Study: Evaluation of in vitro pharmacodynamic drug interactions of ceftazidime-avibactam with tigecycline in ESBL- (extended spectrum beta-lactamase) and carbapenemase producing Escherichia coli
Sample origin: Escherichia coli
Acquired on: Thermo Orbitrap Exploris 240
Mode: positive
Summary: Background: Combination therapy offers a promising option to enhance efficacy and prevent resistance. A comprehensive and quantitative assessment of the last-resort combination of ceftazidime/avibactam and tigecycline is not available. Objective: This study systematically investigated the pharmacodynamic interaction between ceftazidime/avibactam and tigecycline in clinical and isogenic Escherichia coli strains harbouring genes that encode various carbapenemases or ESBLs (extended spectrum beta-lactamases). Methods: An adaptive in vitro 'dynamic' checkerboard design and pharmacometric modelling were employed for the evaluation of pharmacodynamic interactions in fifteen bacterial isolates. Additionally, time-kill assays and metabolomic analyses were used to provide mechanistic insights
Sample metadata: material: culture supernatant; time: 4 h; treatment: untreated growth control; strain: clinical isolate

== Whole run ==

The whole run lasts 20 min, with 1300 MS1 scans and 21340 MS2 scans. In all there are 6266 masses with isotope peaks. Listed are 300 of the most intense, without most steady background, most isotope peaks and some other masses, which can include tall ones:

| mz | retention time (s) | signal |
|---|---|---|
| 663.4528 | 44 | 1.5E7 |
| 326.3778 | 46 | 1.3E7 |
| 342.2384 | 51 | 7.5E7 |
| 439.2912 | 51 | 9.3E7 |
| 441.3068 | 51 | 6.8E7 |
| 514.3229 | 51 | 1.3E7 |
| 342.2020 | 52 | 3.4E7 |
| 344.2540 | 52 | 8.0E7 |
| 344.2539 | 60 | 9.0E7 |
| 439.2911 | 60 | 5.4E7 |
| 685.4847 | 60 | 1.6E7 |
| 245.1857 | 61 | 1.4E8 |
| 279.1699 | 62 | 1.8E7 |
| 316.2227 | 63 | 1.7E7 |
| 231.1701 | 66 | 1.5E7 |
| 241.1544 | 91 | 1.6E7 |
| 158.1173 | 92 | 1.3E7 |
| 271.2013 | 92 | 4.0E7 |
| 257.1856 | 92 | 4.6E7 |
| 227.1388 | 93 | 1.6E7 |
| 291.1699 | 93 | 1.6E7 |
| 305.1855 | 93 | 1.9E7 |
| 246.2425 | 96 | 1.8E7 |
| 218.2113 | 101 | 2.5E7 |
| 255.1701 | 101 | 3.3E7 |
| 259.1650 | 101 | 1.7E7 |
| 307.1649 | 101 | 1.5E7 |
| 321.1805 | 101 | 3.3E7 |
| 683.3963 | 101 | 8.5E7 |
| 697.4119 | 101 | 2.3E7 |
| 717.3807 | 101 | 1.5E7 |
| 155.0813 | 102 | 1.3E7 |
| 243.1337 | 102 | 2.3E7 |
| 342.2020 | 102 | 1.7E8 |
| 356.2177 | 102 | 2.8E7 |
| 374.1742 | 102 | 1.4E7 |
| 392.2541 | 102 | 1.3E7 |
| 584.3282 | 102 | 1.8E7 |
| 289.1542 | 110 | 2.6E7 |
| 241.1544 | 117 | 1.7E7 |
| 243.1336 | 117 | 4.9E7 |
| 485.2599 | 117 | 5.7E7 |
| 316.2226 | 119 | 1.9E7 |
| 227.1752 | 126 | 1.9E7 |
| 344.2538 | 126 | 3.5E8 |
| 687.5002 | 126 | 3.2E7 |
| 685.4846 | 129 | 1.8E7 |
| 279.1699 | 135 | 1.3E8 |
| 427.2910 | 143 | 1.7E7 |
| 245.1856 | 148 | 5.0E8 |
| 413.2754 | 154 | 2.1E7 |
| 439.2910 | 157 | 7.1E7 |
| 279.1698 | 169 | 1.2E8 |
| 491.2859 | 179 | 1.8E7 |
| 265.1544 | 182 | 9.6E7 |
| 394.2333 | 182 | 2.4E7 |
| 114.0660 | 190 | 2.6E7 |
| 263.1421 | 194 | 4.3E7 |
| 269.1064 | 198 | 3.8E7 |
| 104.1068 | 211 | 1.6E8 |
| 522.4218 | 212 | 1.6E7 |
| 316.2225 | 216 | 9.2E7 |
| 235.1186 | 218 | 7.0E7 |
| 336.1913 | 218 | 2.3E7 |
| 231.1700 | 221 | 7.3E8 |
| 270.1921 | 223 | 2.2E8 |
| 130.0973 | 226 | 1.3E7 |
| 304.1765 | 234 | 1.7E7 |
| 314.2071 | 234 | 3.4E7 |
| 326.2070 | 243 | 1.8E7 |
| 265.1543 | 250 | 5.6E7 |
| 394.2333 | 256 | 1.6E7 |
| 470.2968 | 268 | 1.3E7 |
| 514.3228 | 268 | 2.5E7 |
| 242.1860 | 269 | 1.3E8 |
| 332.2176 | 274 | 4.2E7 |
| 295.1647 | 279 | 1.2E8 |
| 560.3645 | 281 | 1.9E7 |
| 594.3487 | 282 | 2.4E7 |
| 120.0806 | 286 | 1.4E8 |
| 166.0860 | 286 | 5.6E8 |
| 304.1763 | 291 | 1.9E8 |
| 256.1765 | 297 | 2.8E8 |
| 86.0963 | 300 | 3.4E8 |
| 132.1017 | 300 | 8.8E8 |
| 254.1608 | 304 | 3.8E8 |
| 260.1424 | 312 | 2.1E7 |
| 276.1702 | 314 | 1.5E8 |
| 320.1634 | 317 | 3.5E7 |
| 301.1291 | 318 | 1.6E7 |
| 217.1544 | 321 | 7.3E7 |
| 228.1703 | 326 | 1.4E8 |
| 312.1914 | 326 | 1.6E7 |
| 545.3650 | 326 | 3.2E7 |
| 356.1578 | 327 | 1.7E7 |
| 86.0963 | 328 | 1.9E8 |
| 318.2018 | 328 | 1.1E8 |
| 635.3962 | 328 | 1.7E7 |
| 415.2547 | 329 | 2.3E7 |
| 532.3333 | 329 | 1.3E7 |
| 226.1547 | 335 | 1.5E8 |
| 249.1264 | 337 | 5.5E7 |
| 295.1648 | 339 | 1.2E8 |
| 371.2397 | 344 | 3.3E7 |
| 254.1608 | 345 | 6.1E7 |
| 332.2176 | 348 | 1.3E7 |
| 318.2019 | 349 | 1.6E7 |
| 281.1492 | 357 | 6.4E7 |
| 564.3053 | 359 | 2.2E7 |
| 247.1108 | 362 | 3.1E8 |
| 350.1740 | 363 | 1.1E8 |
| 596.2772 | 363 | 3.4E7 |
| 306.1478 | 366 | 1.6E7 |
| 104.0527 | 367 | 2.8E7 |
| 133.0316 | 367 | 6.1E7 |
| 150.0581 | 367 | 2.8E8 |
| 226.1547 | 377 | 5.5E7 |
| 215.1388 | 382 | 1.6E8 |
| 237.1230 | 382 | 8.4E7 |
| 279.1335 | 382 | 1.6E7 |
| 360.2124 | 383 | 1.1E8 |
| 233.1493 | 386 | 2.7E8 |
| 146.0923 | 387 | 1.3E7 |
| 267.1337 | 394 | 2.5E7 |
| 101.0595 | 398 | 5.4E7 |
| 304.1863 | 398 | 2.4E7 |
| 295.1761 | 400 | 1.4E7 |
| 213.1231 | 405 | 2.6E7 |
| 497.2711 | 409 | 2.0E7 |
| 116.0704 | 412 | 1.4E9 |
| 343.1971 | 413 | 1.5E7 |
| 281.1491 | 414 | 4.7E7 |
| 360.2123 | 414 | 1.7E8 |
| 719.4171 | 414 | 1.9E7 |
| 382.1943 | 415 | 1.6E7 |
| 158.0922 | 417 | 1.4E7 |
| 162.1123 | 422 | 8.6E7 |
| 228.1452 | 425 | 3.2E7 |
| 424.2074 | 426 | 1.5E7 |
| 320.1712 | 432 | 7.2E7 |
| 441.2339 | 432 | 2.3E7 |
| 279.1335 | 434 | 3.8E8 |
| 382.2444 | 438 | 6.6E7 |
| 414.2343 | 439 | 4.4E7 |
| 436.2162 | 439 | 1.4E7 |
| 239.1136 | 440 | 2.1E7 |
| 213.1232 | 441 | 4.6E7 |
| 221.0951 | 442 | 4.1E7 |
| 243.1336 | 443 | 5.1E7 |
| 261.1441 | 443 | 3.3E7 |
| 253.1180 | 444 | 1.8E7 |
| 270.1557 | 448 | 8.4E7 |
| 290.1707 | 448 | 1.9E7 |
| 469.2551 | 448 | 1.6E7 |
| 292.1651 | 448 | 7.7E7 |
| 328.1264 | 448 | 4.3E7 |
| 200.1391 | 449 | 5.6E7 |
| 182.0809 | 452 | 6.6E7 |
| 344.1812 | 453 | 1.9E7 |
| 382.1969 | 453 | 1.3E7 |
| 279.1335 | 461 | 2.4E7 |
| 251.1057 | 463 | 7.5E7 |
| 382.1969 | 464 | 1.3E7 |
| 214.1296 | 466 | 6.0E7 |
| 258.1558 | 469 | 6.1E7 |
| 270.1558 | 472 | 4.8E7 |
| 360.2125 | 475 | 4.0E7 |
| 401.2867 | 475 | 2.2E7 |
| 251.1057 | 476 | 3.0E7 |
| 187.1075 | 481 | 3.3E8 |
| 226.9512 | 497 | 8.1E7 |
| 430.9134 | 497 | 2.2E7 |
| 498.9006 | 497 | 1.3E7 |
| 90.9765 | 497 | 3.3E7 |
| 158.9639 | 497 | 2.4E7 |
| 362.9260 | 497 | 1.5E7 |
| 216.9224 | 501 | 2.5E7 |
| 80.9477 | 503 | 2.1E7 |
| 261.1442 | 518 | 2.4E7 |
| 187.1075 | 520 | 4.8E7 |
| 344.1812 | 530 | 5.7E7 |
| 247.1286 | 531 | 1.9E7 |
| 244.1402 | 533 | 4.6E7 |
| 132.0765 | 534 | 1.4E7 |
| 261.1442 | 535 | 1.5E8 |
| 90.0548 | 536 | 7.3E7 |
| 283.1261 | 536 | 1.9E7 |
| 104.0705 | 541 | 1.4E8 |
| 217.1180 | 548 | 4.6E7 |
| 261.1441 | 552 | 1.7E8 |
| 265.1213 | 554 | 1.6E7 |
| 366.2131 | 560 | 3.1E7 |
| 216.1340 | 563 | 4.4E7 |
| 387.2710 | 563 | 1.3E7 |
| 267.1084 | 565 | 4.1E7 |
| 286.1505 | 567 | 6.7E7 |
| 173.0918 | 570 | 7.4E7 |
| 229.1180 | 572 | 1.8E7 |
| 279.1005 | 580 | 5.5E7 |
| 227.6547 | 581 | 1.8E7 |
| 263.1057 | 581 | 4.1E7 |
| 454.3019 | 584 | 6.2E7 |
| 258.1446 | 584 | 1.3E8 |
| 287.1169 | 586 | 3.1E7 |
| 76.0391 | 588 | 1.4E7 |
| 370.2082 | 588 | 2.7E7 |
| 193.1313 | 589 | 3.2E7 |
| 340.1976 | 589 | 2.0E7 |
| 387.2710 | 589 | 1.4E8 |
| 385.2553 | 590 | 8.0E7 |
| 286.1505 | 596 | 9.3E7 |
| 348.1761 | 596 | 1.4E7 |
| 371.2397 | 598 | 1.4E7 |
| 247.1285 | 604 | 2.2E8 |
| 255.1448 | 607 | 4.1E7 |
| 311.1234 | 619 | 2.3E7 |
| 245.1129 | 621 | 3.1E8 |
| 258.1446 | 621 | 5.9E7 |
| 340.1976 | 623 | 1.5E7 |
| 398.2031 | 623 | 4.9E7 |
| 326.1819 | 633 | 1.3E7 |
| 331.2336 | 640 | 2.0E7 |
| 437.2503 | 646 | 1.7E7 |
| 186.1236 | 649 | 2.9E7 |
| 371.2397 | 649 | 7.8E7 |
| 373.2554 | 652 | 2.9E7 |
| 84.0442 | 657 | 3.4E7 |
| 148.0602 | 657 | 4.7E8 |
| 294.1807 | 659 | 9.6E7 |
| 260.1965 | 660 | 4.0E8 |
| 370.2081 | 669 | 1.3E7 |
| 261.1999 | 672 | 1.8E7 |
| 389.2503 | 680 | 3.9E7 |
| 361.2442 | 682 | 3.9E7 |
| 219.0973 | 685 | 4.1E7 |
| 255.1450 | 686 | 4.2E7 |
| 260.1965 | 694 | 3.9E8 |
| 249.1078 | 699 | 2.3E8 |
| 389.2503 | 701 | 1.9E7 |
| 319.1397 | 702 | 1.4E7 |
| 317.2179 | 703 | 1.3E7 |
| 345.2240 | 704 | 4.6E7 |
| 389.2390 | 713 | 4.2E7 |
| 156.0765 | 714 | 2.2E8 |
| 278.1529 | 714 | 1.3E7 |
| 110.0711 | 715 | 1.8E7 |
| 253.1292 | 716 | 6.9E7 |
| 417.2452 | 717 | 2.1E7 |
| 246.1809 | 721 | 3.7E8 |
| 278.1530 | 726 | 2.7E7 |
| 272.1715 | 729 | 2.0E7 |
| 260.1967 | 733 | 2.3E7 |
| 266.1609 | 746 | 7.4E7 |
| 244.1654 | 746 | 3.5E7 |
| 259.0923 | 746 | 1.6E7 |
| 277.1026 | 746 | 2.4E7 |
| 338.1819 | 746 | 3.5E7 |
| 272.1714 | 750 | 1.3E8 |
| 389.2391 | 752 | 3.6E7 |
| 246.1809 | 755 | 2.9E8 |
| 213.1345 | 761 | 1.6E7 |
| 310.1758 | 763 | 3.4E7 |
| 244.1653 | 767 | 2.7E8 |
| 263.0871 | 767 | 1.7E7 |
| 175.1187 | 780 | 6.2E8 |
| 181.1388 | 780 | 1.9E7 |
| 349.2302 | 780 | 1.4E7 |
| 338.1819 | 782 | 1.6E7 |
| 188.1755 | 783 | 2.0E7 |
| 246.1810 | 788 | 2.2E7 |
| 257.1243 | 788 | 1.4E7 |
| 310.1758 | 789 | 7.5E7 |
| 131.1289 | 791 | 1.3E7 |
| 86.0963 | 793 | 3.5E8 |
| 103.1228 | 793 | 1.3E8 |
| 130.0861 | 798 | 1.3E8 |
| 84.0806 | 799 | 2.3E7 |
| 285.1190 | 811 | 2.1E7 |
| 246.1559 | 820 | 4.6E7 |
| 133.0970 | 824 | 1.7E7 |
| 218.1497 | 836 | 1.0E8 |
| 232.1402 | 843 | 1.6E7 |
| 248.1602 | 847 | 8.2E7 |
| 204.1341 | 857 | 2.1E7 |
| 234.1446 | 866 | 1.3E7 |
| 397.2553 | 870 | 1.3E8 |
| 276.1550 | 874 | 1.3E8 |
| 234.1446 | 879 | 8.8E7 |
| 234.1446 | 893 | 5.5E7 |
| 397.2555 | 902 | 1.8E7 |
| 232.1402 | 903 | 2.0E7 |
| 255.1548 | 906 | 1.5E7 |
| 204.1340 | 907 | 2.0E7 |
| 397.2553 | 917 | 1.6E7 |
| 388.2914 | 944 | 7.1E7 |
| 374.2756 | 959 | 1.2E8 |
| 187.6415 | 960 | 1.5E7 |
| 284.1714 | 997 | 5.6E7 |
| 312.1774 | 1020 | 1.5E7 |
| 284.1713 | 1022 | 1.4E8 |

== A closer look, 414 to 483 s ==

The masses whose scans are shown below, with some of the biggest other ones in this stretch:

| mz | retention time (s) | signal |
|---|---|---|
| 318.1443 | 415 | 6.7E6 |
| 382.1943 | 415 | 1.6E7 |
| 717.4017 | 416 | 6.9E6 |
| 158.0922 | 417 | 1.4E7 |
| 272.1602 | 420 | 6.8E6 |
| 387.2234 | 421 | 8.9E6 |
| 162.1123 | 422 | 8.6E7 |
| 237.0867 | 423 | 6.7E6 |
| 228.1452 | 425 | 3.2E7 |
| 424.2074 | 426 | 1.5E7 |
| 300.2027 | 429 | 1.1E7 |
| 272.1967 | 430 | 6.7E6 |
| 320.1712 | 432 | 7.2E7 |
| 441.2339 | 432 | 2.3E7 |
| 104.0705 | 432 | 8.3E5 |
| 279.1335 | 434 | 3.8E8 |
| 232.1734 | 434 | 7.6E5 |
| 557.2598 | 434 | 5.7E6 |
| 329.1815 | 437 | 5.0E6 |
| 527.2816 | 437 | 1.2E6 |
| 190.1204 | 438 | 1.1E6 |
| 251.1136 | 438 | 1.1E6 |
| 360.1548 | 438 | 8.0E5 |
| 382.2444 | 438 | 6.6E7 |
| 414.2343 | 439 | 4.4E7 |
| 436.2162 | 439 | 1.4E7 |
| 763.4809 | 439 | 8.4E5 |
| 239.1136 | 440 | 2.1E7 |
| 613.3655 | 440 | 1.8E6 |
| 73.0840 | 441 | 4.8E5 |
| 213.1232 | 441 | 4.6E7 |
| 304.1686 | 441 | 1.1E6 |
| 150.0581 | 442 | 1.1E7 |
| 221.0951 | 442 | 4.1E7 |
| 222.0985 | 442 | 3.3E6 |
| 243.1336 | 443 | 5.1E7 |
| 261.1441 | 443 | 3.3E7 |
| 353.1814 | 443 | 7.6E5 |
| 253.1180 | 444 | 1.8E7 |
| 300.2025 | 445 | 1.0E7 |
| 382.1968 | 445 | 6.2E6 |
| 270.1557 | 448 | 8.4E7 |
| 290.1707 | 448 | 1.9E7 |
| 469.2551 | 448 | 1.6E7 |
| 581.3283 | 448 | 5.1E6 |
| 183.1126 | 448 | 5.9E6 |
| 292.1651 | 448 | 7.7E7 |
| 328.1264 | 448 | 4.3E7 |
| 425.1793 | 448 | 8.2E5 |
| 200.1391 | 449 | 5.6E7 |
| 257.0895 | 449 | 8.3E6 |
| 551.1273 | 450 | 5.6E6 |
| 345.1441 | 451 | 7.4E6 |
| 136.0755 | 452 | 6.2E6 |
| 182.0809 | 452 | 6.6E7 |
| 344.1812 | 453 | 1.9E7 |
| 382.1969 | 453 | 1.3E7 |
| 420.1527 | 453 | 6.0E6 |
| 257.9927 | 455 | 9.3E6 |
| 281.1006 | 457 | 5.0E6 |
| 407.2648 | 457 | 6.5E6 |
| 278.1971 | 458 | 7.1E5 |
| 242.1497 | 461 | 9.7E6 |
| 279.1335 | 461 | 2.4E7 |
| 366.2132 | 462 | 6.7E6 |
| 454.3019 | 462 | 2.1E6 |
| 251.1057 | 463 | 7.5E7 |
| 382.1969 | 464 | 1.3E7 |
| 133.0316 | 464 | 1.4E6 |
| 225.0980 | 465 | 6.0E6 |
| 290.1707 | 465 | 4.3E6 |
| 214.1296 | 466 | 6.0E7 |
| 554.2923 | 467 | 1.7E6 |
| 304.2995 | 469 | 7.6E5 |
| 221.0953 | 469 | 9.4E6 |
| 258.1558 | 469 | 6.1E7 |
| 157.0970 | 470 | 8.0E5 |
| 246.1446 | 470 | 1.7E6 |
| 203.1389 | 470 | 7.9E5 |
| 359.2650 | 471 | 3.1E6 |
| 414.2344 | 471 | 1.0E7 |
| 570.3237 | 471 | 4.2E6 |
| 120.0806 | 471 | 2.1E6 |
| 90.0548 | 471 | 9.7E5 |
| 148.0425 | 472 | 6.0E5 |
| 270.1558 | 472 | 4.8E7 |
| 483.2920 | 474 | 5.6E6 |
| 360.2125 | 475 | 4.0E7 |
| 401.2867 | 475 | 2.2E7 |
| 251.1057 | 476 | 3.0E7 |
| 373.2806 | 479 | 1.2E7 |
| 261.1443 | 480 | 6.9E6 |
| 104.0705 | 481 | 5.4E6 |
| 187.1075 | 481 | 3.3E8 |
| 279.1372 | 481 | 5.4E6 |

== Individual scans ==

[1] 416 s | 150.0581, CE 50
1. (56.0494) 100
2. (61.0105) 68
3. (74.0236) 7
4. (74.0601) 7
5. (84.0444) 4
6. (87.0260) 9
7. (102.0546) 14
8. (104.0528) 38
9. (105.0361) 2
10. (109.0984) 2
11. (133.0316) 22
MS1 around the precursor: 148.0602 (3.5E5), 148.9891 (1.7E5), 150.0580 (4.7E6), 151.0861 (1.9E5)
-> [M+H]+, C5H11NO2S, CSCCC(N)C(=O)O, Methionine [level 2] Regioisomers cannot be ruled out by MS2. Compound class: Organic acids and derivatives / Carboxylic acids and derivatives.
Peak formulas, by exact mass:
- m/z 56.0494 C3H6N+ (loss of C2H6O2S)
- m/z 61.0105 C2H5S+ (loss of C3H7NO2)
- m/z 74.0236 C2H4NO2+ (loss of C3H8S)
- m/z 74.0601 C3H8NO+ (loss of C2H4OS)
- m/z 84.0444 C4H6NO+
- m/z 87.0260 C4H7S+ (loss of CH5NO2)
- m/z 102.0546 C4H8NO2+ (loss of CH4S)
- m/z 104.0528 C4H10NS+ (loss of CH2O2)
- m/z 105.0361 C4H9OS+ (loss of CH3NO)
- m/z 133.0316 C5H9O2S+ (loss of NH3)

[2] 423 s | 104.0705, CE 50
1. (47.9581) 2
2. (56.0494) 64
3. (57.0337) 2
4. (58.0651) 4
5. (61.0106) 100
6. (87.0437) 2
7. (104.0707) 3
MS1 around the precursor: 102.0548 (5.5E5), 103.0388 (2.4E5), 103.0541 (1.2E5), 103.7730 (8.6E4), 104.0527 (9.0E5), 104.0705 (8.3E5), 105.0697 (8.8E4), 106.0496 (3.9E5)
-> Ion C4H10NO2+, likely [M+H]+ of C4H9NO2; structure open. Much of the strong signal is not assigned to this ion. The spectrum may be mixed.

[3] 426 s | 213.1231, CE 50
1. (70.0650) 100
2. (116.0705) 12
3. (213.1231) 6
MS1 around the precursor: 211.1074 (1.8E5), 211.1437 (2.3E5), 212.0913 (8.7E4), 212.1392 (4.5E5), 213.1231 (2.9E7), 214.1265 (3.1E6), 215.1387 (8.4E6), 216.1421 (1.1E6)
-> Tentatively Pro-Pro, O=C(O)C1CCCN1C(=O)C1CCCN1 or a related isomer (C10H16N2O3, [M+H]+). Class: Carboxylic acids and derivatives.
Peak formulas, by exact mass:
- m/z 70.0650 C4H8N+ (loss of C6H9NO3)
- m/z 116.0705 C5H10NO2+ (loss of C5H7NO)
- m/z 213.1231 precursor

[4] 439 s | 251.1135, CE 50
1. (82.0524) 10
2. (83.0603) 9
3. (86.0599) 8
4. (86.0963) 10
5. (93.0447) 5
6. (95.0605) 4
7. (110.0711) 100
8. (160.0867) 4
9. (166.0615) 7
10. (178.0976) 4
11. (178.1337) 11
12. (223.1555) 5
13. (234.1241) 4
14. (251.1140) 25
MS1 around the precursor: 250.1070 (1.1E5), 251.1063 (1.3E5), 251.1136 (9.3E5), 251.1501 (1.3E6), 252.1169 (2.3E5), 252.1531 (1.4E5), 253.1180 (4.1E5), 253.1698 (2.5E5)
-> Ion C11H15N4O3+, likely [M+H]+ of C11H14N4O3; structure open. Class: Carboxylic acids and derivatives. The spectrum may be mixed.
Peak formulas, by exact mass:
- m/z 83.0603 C4H7N2+ (loss of C7H8N2O3)
- m/z 86.0599 C4H8NO+ (loss of C7H7N3O2)
- m/z 86.0963 C5H12N+ (loss of C6H3N3O3)
- m/z 93.0447 C5H5N2+ (loss of C6H10N2O3)
- m/z 95.0605 C5H7N2+ (loss of C6H8N2O3)
- m/z 110.0711 C5H8N3+ (loss of C6H7NO3)
- m/z 160.0867 C9H10N3+ (loss of C2H5NO3)
- m/z 166.0615 C7H8N3O2+ (loss of C4H7NO)
- m/z 251.1140 precursor

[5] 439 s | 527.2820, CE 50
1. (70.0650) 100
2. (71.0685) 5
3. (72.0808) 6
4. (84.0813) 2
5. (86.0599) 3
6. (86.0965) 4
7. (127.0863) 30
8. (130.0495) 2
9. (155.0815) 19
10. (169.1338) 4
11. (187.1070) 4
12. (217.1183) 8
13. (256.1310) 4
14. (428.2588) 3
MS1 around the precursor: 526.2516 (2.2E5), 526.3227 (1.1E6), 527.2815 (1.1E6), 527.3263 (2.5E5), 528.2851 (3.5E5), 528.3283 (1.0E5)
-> Best ion formula, uncertain: C23H39N6O8+. Class: Polypeptides.
Peak formulas, by exact mass:
- m/z 70.0650 C4H8N+
- m/z 72.0808 C4H10N+
- m/z 86.0965 C5H12N+
- m/z 127.0863 C6H11N2O+
- m/z 155.0815 C7H11N2O2+
- m/z 169.1338 C9H17N2O+
- m/z 187.1070 C8H15N2O3+
- m/z 217.1183 C9H17N2O4+

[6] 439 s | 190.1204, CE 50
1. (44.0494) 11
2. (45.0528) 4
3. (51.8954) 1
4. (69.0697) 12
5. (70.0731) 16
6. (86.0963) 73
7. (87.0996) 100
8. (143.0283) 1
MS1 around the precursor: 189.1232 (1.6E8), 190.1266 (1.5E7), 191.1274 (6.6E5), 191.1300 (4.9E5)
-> Fragments with one fitting formula: 86.0963 C5H12N+, 69.0697 C5H9+, 44.0494 C2H6N+. Possible markers: 86.0963 (leucine or isoleucine immonium). No confident formula. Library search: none. The spectrum may be mixed.

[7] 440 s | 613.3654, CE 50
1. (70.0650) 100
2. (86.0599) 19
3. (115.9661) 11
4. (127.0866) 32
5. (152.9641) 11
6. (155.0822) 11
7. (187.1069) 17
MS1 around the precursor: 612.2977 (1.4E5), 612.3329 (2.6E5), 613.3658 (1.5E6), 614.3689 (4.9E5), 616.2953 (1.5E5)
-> Fragments with one fitting formula: 127.0866 C6H11N2O+, 86.0599 C4H8NO+, 70.0650 C4H8N+. Possible markers: 70.0650 (proline immonium). No confident formula. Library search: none.

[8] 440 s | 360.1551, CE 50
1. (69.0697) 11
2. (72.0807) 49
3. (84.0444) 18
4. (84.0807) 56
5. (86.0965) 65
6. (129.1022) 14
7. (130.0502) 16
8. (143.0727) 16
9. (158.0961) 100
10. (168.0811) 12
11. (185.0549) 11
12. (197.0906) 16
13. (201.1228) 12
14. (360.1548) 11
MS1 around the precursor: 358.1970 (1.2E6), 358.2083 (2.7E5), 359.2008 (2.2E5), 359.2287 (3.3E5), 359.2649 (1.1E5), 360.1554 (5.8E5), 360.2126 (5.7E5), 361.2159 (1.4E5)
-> Ion C18H22N3O5+, likely [M+H]+ of C18H21N3O5; structure open. Class: Carboxylic acids and derivatives.
Peak formulas, by exact mass:
- m/z 69.0697 C5H9+
- m/z 72.0807 C4H10N+
- m/z 84.0444 C4H6NO+
- m/z 84.0807 C5H10N+
- m/z 86.0965 C5H12N+
- m/z 129.1022 C6H13N2O+
- m/z 130.0502 C5H8NO3+
- m/z 143.0727 C10H9N+•
- m/z 158.0961 C11H12N+
- m/z 168.0811 C12H10N+ (loss of C6H12N2O5)
- m/z 185.0549 C7H9N2O4+ (loss of C11H13NO)
- m/z 201.1228 C9H17N2O3+ (loss of C9H5NO2)
- m/z 360.1548 precursor
Possible structures for C18H21N3O5 [M+H]+ (probability):
- CC1NC(C(=O)NC(CCC(=O)O)C(=O)O)Cc2c1[nH]c1ccccc21 (in silico), p=15%
- something else, p=85%

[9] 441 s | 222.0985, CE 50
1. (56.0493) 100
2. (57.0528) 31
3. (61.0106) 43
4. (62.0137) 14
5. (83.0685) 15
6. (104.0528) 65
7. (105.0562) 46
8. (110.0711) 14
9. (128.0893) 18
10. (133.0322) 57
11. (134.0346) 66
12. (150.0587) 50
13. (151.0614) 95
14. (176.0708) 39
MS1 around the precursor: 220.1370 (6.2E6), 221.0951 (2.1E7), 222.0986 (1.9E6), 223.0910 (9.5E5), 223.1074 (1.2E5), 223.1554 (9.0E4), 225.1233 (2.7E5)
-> Composition C8H17N2O3S+; not identified further. What was isolated is the M+1 isotope of that ion.

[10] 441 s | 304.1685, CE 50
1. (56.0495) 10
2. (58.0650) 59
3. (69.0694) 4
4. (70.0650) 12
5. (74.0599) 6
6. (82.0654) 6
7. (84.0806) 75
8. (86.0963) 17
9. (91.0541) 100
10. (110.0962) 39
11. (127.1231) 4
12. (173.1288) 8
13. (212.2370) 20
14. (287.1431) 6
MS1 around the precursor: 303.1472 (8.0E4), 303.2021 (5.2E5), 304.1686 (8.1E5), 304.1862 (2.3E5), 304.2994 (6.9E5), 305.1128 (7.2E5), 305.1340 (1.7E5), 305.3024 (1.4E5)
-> Candidate ion formulas, none certain: C13H26N3O3S+, score 0.80; C21H22NO+, score 0.19. The first would be C13H25N3O3S as [M+H]+. Assuming C13H26N3O3S+: assigned product ions: 173.1288 C8H17N2O2+, 127.1231 C7H15N2+, 110.0962 C7H12N+, 91.0541 C7H7+, 86.0963 C5H12N+, 84.0806 C5H10N+, 82.0654 C5H8N+, 74.0599 C3H8NO+, 70.0650 C4H8N+, 69.0694 C5H9+, 58.0650 C3H8N+, 56.0495 C3H6N+. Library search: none. The spectrum may be mixed.

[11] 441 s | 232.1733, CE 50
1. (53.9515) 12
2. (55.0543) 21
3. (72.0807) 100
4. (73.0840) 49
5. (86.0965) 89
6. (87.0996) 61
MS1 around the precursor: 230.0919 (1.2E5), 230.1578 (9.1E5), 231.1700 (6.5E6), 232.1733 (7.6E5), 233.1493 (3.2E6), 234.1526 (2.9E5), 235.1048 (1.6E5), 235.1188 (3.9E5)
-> Tentatively ValylIsoleucine, CCC(C)C(NC(=O)C(N)C(C)C)C(=O)O or a related isomer (C11H22N2O3, [M+H]+). Class: Carboxylic acids and derivatives. What was isolated is the M+1 isotope of that ion.

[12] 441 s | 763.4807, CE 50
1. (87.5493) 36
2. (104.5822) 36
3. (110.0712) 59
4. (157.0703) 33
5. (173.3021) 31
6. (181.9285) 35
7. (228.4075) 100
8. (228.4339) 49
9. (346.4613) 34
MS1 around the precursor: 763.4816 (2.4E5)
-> Composition C36H63N10O8+; not identified further. This ion alone may not settle the call. Much of the strong signal is not assigned to this ion.

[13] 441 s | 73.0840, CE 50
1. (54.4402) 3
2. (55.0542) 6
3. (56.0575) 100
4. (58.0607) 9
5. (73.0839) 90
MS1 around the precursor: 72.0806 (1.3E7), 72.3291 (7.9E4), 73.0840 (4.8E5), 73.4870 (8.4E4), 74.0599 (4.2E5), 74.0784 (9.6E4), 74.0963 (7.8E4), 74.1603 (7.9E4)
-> Composition C4H10N+; not identified further. What was isolated is the M+1 isotope of that ion.

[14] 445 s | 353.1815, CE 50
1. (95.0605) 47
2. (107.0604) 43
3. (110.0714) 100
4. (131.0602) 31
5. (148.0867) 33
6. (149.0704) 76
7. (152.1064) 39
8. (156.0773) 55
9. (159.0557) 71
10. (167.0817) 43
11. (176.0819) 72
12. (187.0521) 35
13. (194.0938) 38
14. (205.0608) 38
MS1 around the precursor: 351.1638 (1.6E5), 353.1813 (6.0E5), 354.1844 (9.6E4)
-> Ion C16H25N4O5+, likely [M+H]+ of C16H24N4O5; structure open.
Peak formulas, by exact mass:
- m/z 95.0605 C5H7N2+
- m/z 107.0604 C6H7N2+
- m/z 110.0714 C5H8N3+
- m/z 131.0602 C8H7N2+
- m/z 148.0867 C8H10N3+
- m/z 149.0704 C8H9N2O+
- m/z 152.1064 C9H14NO+
- m/z 156.0773 C6H10N3O2+ (loss of C10H15NO3)
- m/z 159.0557 C9H7N2O+ (loss of C7H18N2O4)
- m/z 167.0817 C8H11N2O2+ (loss of C8H14N2O3)
- m/z 176.0819 C9H10N3O+ (loss of C7H15NO4)
- m/z 194.0938 C11H14O3+•
- m/z 205.0608 C10H9N2O3+ (loss of C6H16N2O2)

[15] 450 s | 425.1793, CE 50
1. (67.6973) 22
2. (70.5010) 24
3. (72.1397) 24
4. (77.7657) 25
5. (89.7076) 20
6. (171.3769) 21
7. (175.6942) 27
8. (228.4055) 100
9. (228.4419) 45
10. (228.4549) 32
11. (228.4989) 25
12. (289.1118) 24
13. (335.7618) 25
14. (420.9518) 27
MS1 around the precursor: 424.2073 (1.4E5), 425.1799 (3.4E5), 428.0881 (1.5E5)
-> Best ion formula, uncertain: C17H30KN4O6+. This ion alone may not settle the call. Much of the strong signal is not assigned to this ion.

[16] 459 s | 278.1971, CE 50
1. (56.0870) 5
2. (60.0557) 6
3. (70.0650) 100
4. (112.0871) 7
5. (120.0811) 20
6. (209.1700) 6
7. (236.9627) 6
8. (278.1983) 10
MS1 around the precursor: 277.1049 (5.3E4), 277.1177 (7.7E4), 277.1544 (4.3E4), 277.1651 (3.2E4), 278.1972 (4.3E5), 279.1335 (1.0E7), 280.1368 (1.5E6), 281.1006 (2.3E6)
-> Composition C14H24N5O+; not identified further.
Peak formulas, by exact mass:
- m/z 70.0650 C4H8N+
- m/z 112.0871 C5H10N3+ (loss of C9H14N2O)
- m/z 120.0811 C8H10N+ (loss of C6H14N4O)
- m/z 278.1983 precursor

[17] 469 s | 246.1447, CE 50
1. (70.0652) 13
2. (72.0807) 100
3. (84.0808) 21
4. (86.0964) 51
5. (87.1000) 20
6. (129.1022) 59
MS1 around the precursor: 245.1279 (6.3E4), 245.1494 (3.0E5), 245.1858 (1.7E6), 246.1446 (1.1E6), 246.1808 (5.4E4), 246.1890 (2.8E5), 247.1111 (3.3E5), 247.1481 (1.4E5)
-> Ion C10H20N3O4+, likely [M+H]+ of C10H19N3O4; structure open. Class: Carboxylic acids and derivatives.
Peak formulas, by exact mass:
- m/z 70.0652 C4H8N+ (loss of C6H12N2O4)
- m/z 72.0807 C4H10N+ (loss of C6H10N2O4)
- m/z 84.0808 C5H10N+ (loss of C5H10N2O4)
- m/z 86.0964 C5H12N+ (loss of C5H8N2O4)
- m/z 129.1022 C6H13N2O+ (loss of C4H7NO3)

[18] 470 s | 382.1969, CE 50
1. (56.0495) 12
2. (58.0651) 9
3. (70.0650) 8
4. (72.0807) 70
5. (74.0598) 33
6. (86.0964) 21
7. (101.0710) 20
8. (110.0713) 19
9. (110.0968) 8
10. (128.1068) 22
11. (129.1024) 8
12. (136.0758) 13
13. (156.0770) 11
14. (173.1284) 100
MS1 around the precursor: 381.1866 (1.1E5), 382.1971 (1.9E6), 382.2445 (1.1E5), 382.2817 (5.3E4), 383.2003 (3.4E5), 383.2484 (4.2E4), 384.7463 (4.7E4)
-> Ion C18H28N3O6+, likely [M+H]+ of C18H27N3O6; structure open. Class: Polypeptides.
Peak formulas, by exact mass:
- m/z 56.0495 C3H6N+
- m/z 58.0651 C3H8N+
- m/z 70.0650 C4H8N+
- m/z 72.0807 C4H10N+
- m/z 74.0598 C3H8NO+
- m/z 86.0964 C5H12N+
- m/z 101.0710 C4H9N2O+
- m/z 110.0713 C5H8N3+
- m/z 110.0968 C7H12N+
- m/z 128.1068 C7H14NO+
- m/z 129.1024 C6H13N2O+
- m/z 136.0758 C8H10NO+
- m/z 156.0770 C6H10N3O2+
- m/z 173.1284 C8H17N2O2+
Possible structures for C18H27N3O6 [M+H]+ (probability):
- Thr-Val-Tyr, CC(C)C(NC(=O)C(N)C(C)O)C(=O)NC(Cc1ccc(O)cc1)C(=O)O, p=50%
- Val-Thr-Tyr, CC(C)C(N)C(=O)NC(C(=O)NC(Cc1ccc(O)cc1)C(=O)O)C(C)O, p=4%
- something else, p=46%

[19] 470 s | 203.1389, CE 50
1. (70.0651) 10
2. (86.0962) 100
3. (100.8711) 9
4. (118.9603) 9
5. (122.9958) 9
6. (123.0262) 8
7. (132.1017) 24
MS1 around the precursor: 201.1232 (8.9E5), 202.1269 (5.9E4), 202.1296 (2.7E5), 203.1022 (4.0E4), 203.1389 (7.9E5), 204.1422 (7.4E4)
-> Composition C9H19N2O3+; not identified further.
Peak formulas, by exact mass:
- m/z 70.0651 C4H8N+ (loss of C5H11NO3)
- m/z 86.0962 C5H12N+ (loss of C4H7NO3)
- m/z 132.1017 C6H14NO2+ (loss of C3H5NO)
Possible structures for C9H18N2O3 [M+H]+ (probability):
- Ala-Ile, CCC(C)C(NC(=O)C(C)N)C(=O)O, p=12%
- Ala-Leu, CC(C)CC(NC(=O)C(C)N)C(=O)O, p=6%
- something else, p=82%

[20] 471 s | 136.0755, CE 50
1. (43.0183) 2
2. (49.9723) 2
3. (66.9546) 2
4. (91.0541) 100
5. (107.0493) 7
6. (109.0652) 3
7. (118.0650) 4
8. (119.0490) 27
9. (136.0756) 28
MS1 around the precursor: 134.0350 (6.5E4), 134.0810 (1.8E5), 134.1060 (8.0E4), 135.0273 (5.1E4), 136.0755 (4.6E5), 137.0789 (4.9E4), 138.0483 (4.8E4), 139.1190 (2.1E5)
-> Composition C8H10NO+; not identified further. May be an in-source fragment.
Peak formulas, by exact mass:
- m/z 91.0541 C7H7+ (loss of CH3NO)
- m/z 107.0493 C7H7O+ (loss of CH3N)
- m/z 118.0650 C8H8N+ (loss of H2O)
- m/z 119.0490 C8H7O+ (loss of NH3)
- m/z 136.0756 precursor

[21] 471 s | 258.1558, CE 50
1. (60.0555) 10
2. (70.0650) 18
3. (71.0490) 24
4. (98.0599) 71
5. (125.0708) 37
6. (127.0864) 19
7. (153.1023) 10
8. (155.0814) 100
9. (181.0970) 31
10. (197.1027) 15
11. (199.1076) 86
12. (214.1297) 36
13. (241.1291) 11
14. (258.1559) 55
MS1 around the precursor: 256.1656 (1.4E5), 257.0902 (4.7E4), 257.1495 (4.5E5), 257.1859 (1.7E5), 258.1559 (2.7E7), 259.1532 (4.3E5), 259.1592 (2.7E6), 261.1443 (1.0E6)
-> Ion C10H20N5O3+, likely [M+H]+ of C10H19N5O3; structure open.
Peak formulas, by exact mass:
- m/z 70.0650 C4H8N+ (loss of C6H12N4O3)
- m/z 71.0490 C4H7O+ (loss of C6H13N5O2)
- m/z 98.0599 C5H8NO+ (loss of C5H12N4O2)
- m/z 125.0708 C6H9N2O+ (loss of C4H11N3O2)
- m/z 127.0864 C6H11N2O+ (loss of C4H9N3O2)
- m/z 153.1023 C8H13N2O+ (loss of C2H7N3O2)
- m/z 155.0814 C7H11N2O2+ (loss of C3H9N3O)
- m/z 181.0970 C9H13N2O2+ (loss of CH7N3O)
- m/z 197.1027 C8H13N4O2+ (loss of C2H7NO)
- m/z 199.1076 C9H15N2O3+ (loss of CH5N3)
- m/z 214.1297 C8H16N5O2+ (loss of C2H4O)
- m/z 241.1291 C10H17N4O3+ (loss of NH3)
- m/z 258.1559 precursor
Possible structures for C10H19N5O3 [M+H]+ (probability):
- CC(O)C1NC(=O)C(CCCNC(=N)N)NC1=O (in silico), p=22%
- something else, p=78%

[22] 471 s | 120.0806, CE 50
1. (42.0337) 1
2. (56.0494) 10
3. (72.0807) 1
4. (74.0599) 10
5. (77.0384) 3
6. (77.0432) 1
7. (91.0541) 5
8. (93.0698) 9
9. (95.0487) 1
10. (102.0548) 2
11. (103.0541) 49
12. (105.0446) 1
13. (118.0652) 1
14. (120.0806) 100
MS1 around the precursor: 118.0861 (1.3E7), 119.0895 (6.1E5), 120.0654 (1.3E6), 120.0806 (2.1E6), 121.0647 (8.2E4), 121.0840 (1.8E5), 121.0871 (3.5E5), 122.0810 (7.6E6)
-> Composition C8H10N+; not identified further. May be an in-source fragment.
Peak formulas, by exact mass:
- m/z 56.0494 C3H6N+ (loss of C5H4)
- m/z 77.0384 C6H5+ (loss of C2H5N)
- m/z 91.0541 C7H7+ (loss of CH3N)
- m/z 93.0698 C7H9+ (loss of HCN)
- m/z 103.0541 C8H7+ (loss of NH3)
- m/z 120.0806 precursor

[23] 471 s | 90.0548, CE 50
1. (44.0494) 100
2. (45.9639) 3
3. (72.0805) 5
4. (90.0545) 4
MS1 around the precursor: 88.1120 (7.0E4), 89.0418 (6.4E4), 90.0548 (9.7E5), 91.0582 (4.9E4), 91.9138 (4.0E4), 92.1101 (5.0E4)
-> Composition C3H8NO2+; not identified further.
Peak formulas, by exact mass:
- m/z 44.0494 C2H6N+ (loss of CH2O2)
- m/z 90.0545 precursor
Possible structures for C3H7NO2 [M+H]+ (probability):
- Alanine, CC(N)C(=O)O, p=11%
- beta-Alanine, NCCC(=O)O, p=6%
- Sarcosine, CNCC(=O)O, p=5%
- something else, p=78%

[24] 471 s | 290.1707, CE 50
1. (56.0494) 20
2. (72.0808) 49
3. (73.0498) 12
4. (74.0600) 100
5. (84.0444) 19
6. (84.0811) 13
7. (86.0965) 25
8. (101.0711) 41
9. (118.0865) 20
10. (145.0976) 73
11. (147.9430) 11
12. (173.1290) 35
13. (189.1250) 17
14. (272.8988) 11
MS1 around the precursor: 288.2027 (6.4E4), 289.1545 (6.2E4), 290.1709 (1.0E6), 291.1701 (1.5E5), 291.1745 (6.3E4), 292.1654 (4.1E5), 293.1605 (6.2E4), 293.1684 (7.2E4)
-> Ion C12H24N3O5+, likely [M+H]+ of C12H23N3O5; structure open. Class: Carboxylic acids and derivatives.
Peak formulas, by exact mass:
- m/z 56.0494 C3H6N+
- m/z 72.0808 C4H10N+
- m/z 74.0600 C3H8NO+
- m/z 84.0444 C4H6NO+
- m/z 84.0811 C5H10N+
- m/z 86.0965 C5H12N+
- m/z 101.0711 C4H9N2O+ (loss of C8H15NO4)
- m/z 118.0865 C5H12NO2+ (loss of C7H12N2O3)
- m/z 145.0976 C6H13N2O2+ (loss of C6H11NO3)
- m/z 173.1290 C8H17N2O2+ (loss of C4H7NO3)
- m/z 189.1250 C11H15N3+•
Possible structures for C12H23N3O5 [M+H]+ (probability):
- Thr-Ala-Val, CC(NC(=O)C(N)C(C)O)C(=O)NC(C(=O)O)C(C)C, p=45%
- Ala-Thr-Val, CC(N)C(=O)NC(C(=O)NC(C(=O)O)C(C)C)C(C)O, p=6%
- Thr-Val-Ala, CC(NC(=O)C(NC(=O)C(N)C(C)O)C(C)C)C(=O)O, p=4%
- something else, p=45%

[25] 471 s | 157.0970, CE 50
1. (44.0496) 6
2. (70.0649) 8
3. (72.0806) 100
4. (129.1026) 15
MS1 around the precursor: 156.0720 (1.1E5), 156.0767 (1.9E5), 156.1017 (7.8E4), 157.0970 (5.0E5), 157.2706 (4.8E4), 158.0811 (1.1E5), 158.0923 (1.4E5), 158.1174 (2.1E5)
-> Ion C7H13N2O2+, likely [M+H]+ of C7H12N2O2; structure open.
Peak formulas, by exact mass:
- m/z 44.0496 C2H6N+ (loss of C5H7NO2)
- m/z 70.0649 C4H8N+ (loss of C3H5NO2)
- m/z 72.0806 C4H10N+ (loss of C3H3NO2)
- m/z 129.1026 C6H13N2O+ (loss of CO)

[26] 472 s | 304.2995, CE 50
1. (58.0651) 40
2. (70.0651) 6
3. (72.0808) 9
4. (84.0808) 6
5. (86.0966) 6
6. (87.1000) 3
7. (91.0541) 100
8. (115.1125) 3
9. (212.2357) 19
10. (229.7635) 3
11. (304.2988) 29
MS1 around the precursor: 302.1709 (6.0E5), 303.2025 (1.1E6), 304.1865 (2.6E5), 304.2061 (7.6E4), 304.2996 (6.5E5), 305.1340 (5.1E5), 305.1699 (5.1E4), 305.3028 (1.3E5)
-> Composition C21H38N+; not identified further. Class: Benzene and substituted derivatives.
Peak formulas, by exact mass:
- m/z 58.0651 C3H8N+
- m/z 70.0651 C4H8N+
- m/z 72.0808 C4H10N+
- m/z 84.0808 C5H10N+
- m/z 86.0966 C5H12N+
- m/z 91.0541 C7H7+
- m/z 304.2988 precursor

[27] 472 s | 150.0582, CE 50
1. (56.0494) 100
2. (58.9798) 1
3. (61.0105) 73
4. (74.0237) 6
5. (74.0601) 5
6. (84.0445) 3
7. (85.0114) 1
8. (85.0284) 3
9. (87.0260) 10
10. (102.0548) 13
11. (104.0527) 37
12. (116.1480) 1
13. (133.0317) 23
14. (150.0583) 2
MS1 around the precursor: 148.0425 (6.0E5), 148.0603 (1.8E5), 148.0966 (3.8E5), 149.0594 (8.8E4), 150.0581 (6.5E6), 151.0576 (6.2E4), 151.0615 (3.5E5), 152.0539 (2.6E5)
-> [M+H]+ of Methionine (C5H11NO2S); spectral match. CSCCC(N)C(=O)O Stereochemistry is not determined. Class: Organic acids and derivatives / Carboxylic acids and derivatives.
Peak formulas, by exact mass:
- m/z 56.0494 C3H6N+ (loss of C2H6O2S)
- m/z 61.0105 C2H5S+ (loss of C3H7NO2)
- m/z 74.0237 C2H4NO2+ (loss of C3H8S)
- m/z 74.0601 C3H8NO+ (loss of C2H4OS)
- m/z 84.0445 C4H6NO+
- m/z 85.0284 C4H5O2+
- m/z 87.0260 C4H7S+ (loss of CH5NO2)
- m/z 102.0548 C4H8NO2+ (loss of CH4S)
- m/z 104.0527 C4H10NS+ (loss of CH2O2)
- m/z 133.0317 C5H9O2S+ (loss of NH3)
- m/z 150.0583 precursor

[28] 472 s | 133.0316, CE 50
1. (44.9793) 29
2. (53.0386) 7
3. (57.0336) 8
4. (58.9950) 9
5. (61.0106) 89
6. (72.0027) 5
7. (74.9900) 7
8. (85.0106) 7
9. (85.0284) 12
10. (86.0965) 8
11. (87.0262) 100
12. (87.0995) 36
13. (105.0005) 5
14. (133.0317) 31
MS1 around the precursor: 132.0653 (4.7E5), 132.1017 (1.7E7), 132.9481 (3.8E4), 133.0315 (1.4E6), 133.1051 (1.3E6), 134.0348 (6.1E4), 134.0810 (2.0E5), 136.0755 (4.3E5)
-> Composition C5H9O2S+; not identified further. May be an in-source fragment.
Peak formulas, by exact mass:
- m/z 44.9793 CHS+ (loss of C4H8O2)
- m/z 53.0386 C4H5+ (loss of CH4O2S)
- m/z 57.0336 C3H5O+ (loss of C2H4OS)
- m/z 58.9950 C2H3S+ (loss of C3H6O2)
- m/z 61.0106 C2H5S+ (loss of C3H4O2)
- m/z 74.9900 C2H3OS+ (loss of C3H6O)
- m/z 85.0106 C4H5S+ (loss of CH4O2)
- m/z 85.0284 C4H5O2+ (loss of CH4S)
- m/z 87.0262 C4H7S+ (loss of CH2O2)
- m/z 105.0005 C3H5O2S+ (loss of C2H4)
- m/z 133.0317 precursor

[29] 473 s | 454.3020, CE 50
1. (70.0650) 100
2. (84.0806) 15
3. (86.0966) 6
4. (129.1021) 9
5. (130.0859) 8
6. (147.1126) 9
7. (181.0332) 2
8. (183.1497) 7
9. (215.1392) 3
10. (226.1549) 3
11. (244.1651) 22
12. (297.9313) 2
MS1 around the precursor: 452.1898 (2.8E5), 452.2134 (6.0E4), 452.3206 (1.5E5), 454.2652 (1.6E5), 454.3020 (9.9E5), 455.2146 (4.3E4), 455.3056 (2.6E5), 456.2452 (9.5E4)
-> Composition C22H40N5O5+; not identified further. Class: Polypeptides.
Peak formulas, by exact mass:
- m/z 70.0650 C4H8N+
- m/z 84.0806 C5H10N+
- m/z 86.0966 C5H12N+
- m/z 129.1021 C6H13N2O+
- m/z 130.0859 C6H12NO2+
- m/z 147.1126 C6H15N2O2+
- m/z 183.1497 C10H19N2O+
- m/z 244.1651 C11H22N3O3+

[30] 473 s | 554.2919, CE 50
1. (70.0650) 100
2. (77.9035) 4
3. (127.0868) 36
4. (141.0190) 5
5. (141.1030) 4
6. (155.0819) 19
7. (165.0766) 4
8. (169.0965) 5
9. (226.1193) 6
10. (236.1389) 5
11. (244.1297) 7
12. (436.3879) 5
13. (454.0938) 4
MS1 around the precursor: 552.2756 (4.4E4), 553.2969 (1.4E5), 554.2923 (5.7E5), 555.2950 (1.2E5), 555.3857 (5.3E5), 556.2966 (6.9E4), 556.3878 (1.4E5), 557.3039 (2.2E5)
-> Ion C24H40N7O8+, likely [M+H]+ of C24H39N7O8; structure open. Class: Polypeptides.
Peak formulas, by exact mass:
- m/z 70.0650 C4H8N+
- m/z 127.0868 C6H11N2O+
- m/z 141.0190 C6H5O4+
- m/z 155.0819 C7H11N2O2+
- m/z 165.0766 C7H9N4O+
- m/z 169.0965 C8H13N2O2+
- m/z 236.1389 C12H18N3O2+
Possible structures for C24H39N7O8 [M+H]+ (probability):
- CC(NC(=O)C1CCCN1C(=O)CNC(=O)C(NC(=O)C1CCCN1C(=O)CN)C(C)C)C(=O)NCC(=O)O (in silico), p=13%
- something else, p=87%

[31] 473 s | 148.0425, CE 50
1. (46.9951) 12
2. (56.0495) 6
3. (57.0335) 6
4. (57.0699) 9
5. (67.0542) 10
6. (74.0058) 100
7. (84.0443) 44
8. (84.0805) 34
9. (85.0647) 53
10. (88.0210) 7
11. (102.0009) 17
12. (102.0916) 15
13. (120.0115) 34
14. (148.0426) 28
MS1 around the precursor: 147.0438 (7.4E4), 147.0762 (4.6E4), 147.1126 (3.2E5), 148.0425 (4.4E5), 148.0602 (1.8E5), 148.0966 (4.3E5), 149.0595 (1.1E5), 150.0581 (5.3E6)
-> Ion C5H10NO2S+, likely [M+H]+ of C5H9NO2S; structure open. The spectrum may be mixed.
Peak formulas, by exact mass:
- m/z 46.9951 CH3S+ (loss of C4H7NO2)
- m/z 56.0495 C3H6N+ (loss of C2H4O2S)
- m/z 57.0335 C3H5O+ (loss of C2H5NOS)
- m/z 57.0699 C4H9+ (loss of CHNO2S)
- m/z 67.0542 C5H7+ (loss of H3NO2S)
- m/z 74.0058 C2H4NS+ (loss of C3H6O2)
- m/z 84.0443 C4H6NO+ (loss of CH4OS)
- m/z 84.0805 C5H10N+ (loss of O2S)
- m/z 85.0647 C5H9O+ (loss of HNOS)
- m/z 88.0210 C3H6NS+ (loss of C2H4O2)
- m/z 102.0009 C3H4NOS+ (loss of C2H6O)
- m/z 120.0115 C3H6NO2S+ (loss of C2H4)
- m/z 148.0426 precursor

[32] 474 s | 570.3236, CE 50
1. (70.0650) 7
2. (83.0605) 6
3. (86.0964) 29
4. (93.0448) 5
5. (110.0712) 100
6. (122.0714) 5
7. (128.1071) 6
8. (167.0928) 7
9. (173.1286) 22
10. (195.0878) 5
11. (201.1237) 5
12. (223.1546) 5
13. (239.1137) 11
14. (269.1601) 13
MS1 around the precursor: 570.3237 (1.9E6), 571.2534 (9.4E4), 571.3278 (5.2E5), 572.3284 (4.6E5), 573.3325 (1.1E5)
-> Composition C25H44N7O8+; not identified further. Class: Carboxylic acids and derivatives.
Peak formulas, by exact mass:
- m/z 70.0650 C4H8N+
- m/z 83.0605 C4H7N2+
- m/z 86.0964 C5H12N+
- m/z 93.0448 C5H5N2+
- m/z 110.0712 C5H8N3+
- m/z 122.0714 C6H8N3+
- m/z 128.1071 C7H14NO+
- m/z 167.0928 C7H11N4O+
- m/z 173.1286 C8H17N2O2+
- m/z 195.0878 C8H11N4O2+
- m/z 201.1237 C9H17N2O3+
- m/z 239.1137 C10H15N4O3+

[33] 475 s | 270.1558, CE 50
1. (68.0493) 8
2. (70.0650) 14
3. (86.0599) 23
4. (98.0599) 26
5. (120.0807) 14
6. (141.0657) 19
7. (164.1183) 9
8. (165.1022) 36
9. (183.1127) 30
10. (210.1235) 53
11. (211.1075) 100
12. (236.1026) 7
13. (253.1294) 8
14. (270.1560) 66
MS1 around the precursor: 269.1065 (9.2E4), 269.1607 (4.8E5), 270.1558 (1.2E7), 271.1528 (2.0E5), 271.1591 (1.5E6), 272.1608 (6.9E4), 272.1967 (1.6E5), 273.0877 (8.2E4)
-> Ion C11H20N5O3+, likely [M+H]+ of C11H19N5O3; structure open. Class: Carboxylic acids and derivatives.
Peak formulas, by exact mass:
- m/z 68.0493 C4H6N+
- m/z 70.0650 C4H8N+
- m/z 86.0599 C4H8NO+ (loss of C7H12N4O2)
- m/z 98.0599 C5H8NO+ (loss of C6H12N4O2)
- m/z 120.0807 C8H10N+ (loss of C3H10N4O3)
- m/z 141.0657 C6H9N2O2+ (loss of C5H11N3O)
- m/z 164.1183 C9H14N3+ (loss of C2H6N2O3)
- m/z 165.1022 C9H13N2O+ (loss of C2H7N3O2)
- m/z 183.1127 C9H15N2O2+ (loss of C2H5N3O)
- m/z 210.1235 C10H16N3O2+ (loss of CH4N2O)
- m/z 211.1075 C10H15N2O3+ (loss of CH5N3)
- m/z 253.1294 C11H17N4O3+ (loss of NH3)
- m/z 270.1560 precursor
Possible structures for C11H19N5O3 [M+H]+ (probability):
- N=C(N)NCCCC1NC(=O)C2CC(O)CN2C1=O (in silico), p=20%
- something else, p=80%

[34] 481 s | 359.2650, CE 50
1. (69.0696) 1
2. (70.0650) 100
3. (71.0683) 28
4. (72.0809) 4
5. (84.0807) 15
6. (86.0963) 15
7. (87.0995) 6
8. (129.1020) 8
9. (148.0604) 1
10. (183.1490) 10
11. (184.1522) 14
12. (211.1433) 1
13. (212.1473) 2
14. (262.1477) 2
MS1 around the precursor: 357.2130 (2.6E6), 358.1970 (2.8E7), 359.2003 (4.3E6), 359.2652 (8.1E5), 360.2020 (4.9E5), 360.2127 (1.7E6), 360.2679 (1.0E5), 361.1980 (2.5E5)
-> Ion C17H35N4O4+, likely [M+H]+ of C17H34N4O4; structure open.
Peak formulas, by exact mass:
- m/z 70.0650 C4H8N+
- m/z 72.0809 C4H10N+
- m/z 84.0807 C5H10N+
- m/z 86.0963 C5H12N+
- m/z 129.1020 C6H13N2O+
- m/z 183.1490 C10H19N2O+ (loss of C7H16N2O3)

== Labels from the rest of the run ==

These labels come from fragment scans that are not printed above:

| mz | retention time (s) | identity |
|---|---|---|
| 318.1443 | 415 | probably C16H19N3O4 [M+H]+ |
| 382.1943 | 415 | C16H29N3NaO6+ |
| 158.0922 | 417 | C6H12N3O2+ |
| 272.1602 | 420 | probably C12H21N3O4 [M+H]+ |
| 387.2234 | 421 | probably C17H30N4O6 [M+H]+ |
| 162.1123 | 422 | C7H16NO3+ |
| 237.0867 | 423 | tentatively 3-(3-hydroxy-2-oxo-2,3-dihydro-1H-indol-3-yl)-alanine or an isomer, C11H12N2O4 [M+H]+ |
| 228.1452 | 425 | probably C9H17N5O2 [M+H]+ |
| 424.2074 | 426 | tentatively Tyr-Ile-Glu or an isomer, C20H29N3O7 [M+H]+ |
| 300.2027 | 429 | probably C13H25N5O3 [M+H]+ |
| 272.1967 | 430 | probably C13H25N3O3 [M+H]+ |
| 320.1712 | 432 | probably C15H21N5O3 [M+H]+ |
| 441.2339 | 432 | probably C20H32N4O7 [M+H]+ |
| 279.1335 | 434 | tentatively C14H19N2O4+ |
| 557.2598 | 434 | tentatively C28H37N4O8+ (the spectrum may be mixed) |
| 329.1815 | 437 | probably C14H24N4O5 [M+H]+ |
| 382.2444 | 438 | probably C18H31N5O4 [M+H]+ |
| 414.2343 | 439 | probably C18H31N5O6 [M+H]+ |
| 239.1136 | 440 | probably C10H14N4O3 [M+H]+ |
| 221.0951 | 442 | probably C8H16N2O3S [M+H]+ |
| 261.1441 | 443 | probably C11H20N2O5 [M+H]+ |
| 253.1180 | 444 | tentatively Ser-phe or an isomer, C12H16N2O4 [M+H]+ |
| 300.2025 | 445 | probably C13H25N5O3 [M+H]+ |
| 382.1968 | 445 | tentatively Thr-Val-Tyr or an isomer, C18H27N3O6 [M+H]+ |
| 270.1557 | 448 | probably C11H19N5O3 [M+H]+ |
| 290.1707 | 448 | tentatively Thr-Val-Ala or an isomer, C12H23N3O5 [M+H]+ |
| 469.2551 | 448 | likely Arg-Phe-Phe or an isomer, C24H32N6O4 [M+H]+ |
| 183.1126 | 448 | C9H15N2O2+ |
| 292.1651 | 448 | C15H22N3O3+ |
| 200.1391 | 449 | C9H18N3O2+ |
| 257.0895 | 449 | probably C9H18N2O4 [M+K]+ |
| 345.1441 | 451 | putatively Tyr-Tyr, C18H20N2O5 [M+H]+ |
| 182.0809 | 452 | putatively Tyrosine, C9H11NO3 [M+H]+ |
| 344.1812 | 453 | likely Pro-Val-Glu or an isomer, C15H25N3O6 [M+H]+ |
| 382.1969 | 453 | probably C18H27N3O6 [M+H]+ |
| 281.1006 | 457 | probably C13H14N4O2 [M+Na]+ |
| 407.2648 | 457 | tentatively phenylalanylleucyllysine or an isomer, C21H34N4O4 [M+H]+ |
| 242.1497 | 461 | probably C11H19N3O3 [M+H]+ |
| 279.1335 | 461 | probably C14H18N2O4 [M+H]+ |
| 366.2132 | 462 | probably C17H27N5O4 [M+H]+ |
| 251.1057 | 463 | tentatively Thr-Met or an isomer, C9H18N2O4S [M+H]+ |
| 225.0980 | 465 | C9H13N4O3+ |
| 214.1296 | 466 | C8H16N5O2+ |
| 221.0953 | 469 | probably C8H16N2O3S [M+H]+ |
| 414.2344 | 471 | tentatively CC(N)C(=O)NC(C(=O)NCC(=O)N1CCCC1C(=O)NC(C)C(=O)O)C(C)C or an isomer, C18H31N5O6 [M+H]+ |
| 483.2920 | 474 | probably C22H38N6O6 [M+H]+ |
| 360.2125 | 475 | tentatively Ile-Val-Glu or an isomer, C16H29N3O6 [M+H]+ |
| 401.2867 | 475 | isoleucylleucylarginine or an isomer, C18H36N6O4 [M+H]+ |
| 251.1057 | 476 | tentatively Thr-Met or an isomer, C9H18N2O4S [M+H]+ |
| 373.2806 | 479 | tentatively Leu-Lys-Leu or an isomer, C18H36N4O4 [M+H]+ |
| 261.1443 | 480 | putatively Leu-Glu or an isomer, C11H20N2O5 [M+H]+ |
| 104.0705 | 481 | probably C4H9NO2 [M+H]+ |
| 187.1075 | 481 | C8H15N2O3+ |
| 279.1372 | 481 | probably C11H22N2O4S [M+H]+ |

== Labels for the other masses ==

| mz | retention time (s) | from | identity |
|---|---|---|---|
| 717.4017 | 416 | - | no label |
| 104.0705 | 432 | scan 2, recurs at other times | probably C4H9NO2 [M+H]+ (the spectrum may be mixed) (perhaps background, or a peak's tail) |
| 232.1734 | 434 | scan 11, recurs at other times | perhaps an isotope peak of C11H23N2O3+ (perhaps background, or a peak's tail) |
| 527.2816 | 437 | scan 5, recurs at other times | tentatively C23H39N6O8+ (perhaps background, or a peak's tail) |
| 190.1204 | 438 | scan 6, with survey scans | probably an isotope peak of 189.1231 |
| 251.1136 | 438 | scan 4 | probably C11H14N4O3 [M+H]+ (the spectrum may be mixed) |
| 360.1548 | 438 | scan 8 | probably C18H21N3O5 [M+H]+ |
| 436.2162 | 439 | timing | probably [M+Na]+ of the molecule that gives 414.2343 (C18H31N5O6) |
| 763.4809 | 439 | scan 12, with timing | probably [2M+H]+ of the molecule that gives 382.2444 (C18H31N5O4) |
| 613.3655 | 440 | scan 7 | no label |
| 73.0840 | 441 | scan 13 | perhaps an isotope peak of C4H10N+ |
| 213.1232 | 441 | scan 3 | tentatively Pro-Pro or an isomer, C10H16N2O3 [M+H]+ |
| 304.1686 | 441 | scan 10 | no label |
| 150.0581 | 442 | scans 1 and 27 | putatively Methionine, C5H11NO2S [M+H]+ |
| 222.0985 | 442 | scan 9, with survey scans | probably an isotope peak of 221.0951 |
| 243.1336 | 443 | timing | probably [M+H-H2O]+ of the molecule that gives 261.1441 (C11H20N2O5) |
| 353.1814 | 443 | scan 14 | probably C16H24N4O5 [M+H]+ |
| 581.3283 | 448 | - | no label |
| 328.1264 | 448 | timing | probably [M+K]+ of the molecule that gives 290.1707 (tentatively Thr-Val-Ala or an isomer) |
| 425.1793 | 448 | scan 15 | tentatively C17H30KN4O6+ (the spectrum may be mixed) |
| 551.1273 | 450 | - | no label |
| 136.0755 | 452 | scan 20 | C8H10NO+ |
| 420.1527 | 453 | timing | probably [M+K]+ of the molecule that gives 382.1969 (C18H27N3O6) |
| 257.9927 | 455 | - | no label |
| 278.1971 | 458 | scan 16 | C14H24N5O+ |
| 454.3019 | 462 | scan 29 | C22H40N5O5+ |
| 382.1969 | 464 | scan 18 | probably C18H27N3O6 [M+H]+ |
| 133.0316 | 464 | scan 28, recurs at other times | C5H9O2S+ (perhaps background, or a peak's tail) |
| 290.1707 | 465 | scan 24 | probably C12H23N3O5 [M+H]+ |
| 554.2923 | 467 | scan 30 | probably C24H39N7O8 [M+H]+ |
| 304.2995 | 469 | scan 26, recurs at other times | C21H38N+ (perhaps background, or a peak's tail) |
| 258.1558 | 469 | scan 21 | probably C10H19N5O3 [M+H]+ |
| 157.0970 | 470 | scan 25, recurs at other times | probably C7H12N2O2 [M+H]+ (perhaps background, or a peak's tail) |
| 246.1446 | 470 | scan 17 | probably C10H19N3O4 [M+H]+ |
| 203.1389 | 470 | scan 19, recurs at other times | C9H19N2O3+ (perhaps background, or a peak's tail) |
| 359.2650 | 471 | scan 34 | probably C17H34N4O4 [M+H]+ |
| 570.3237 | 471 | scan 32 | C25H44N7O8+ |
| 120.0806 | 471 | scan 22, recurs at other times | C8H10N+ (perhaps background, or a peak's tail) |
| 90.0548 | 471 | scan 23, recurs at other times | C3H8NO2+ (perhaps background, or a peak's tail) |
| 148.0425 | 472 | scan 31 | probably C5H9NO2S [M+H]+ (the spectrum may be mixed) |
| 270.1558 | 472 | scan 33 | probably C11H19N5O3 [M+H]+ |

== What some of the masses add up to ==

- At 438 s, 2 masses probably come from one molecule, C18H31N5O4: 382.2444 [M+H]+ and 763.4809 [2M+H]+.
- At 439 s, 2 masses probably come from one molecule, C18H31N5O6: 414.2343 [M+H]+ and 436.2162 [M+Na]+.
- At 443 s, 2 masses probably come from one molecule, C11H20N2O5: 261.1441 [M+H]+ and 243.1336 [M+H-H2O]+.
- At 448 s, 2 masses probably come from one molecule, tentatively Thr-Val-Ala or an isomer (C12H23N3O5): 290.1707 [M+H]+ and 328.1264 [M+K]+.
- At 453 s, 2 masses probably come from one molecule, C18H27N3O6: 382.1969 [M+H]+ and 420.1527 [M+K]+.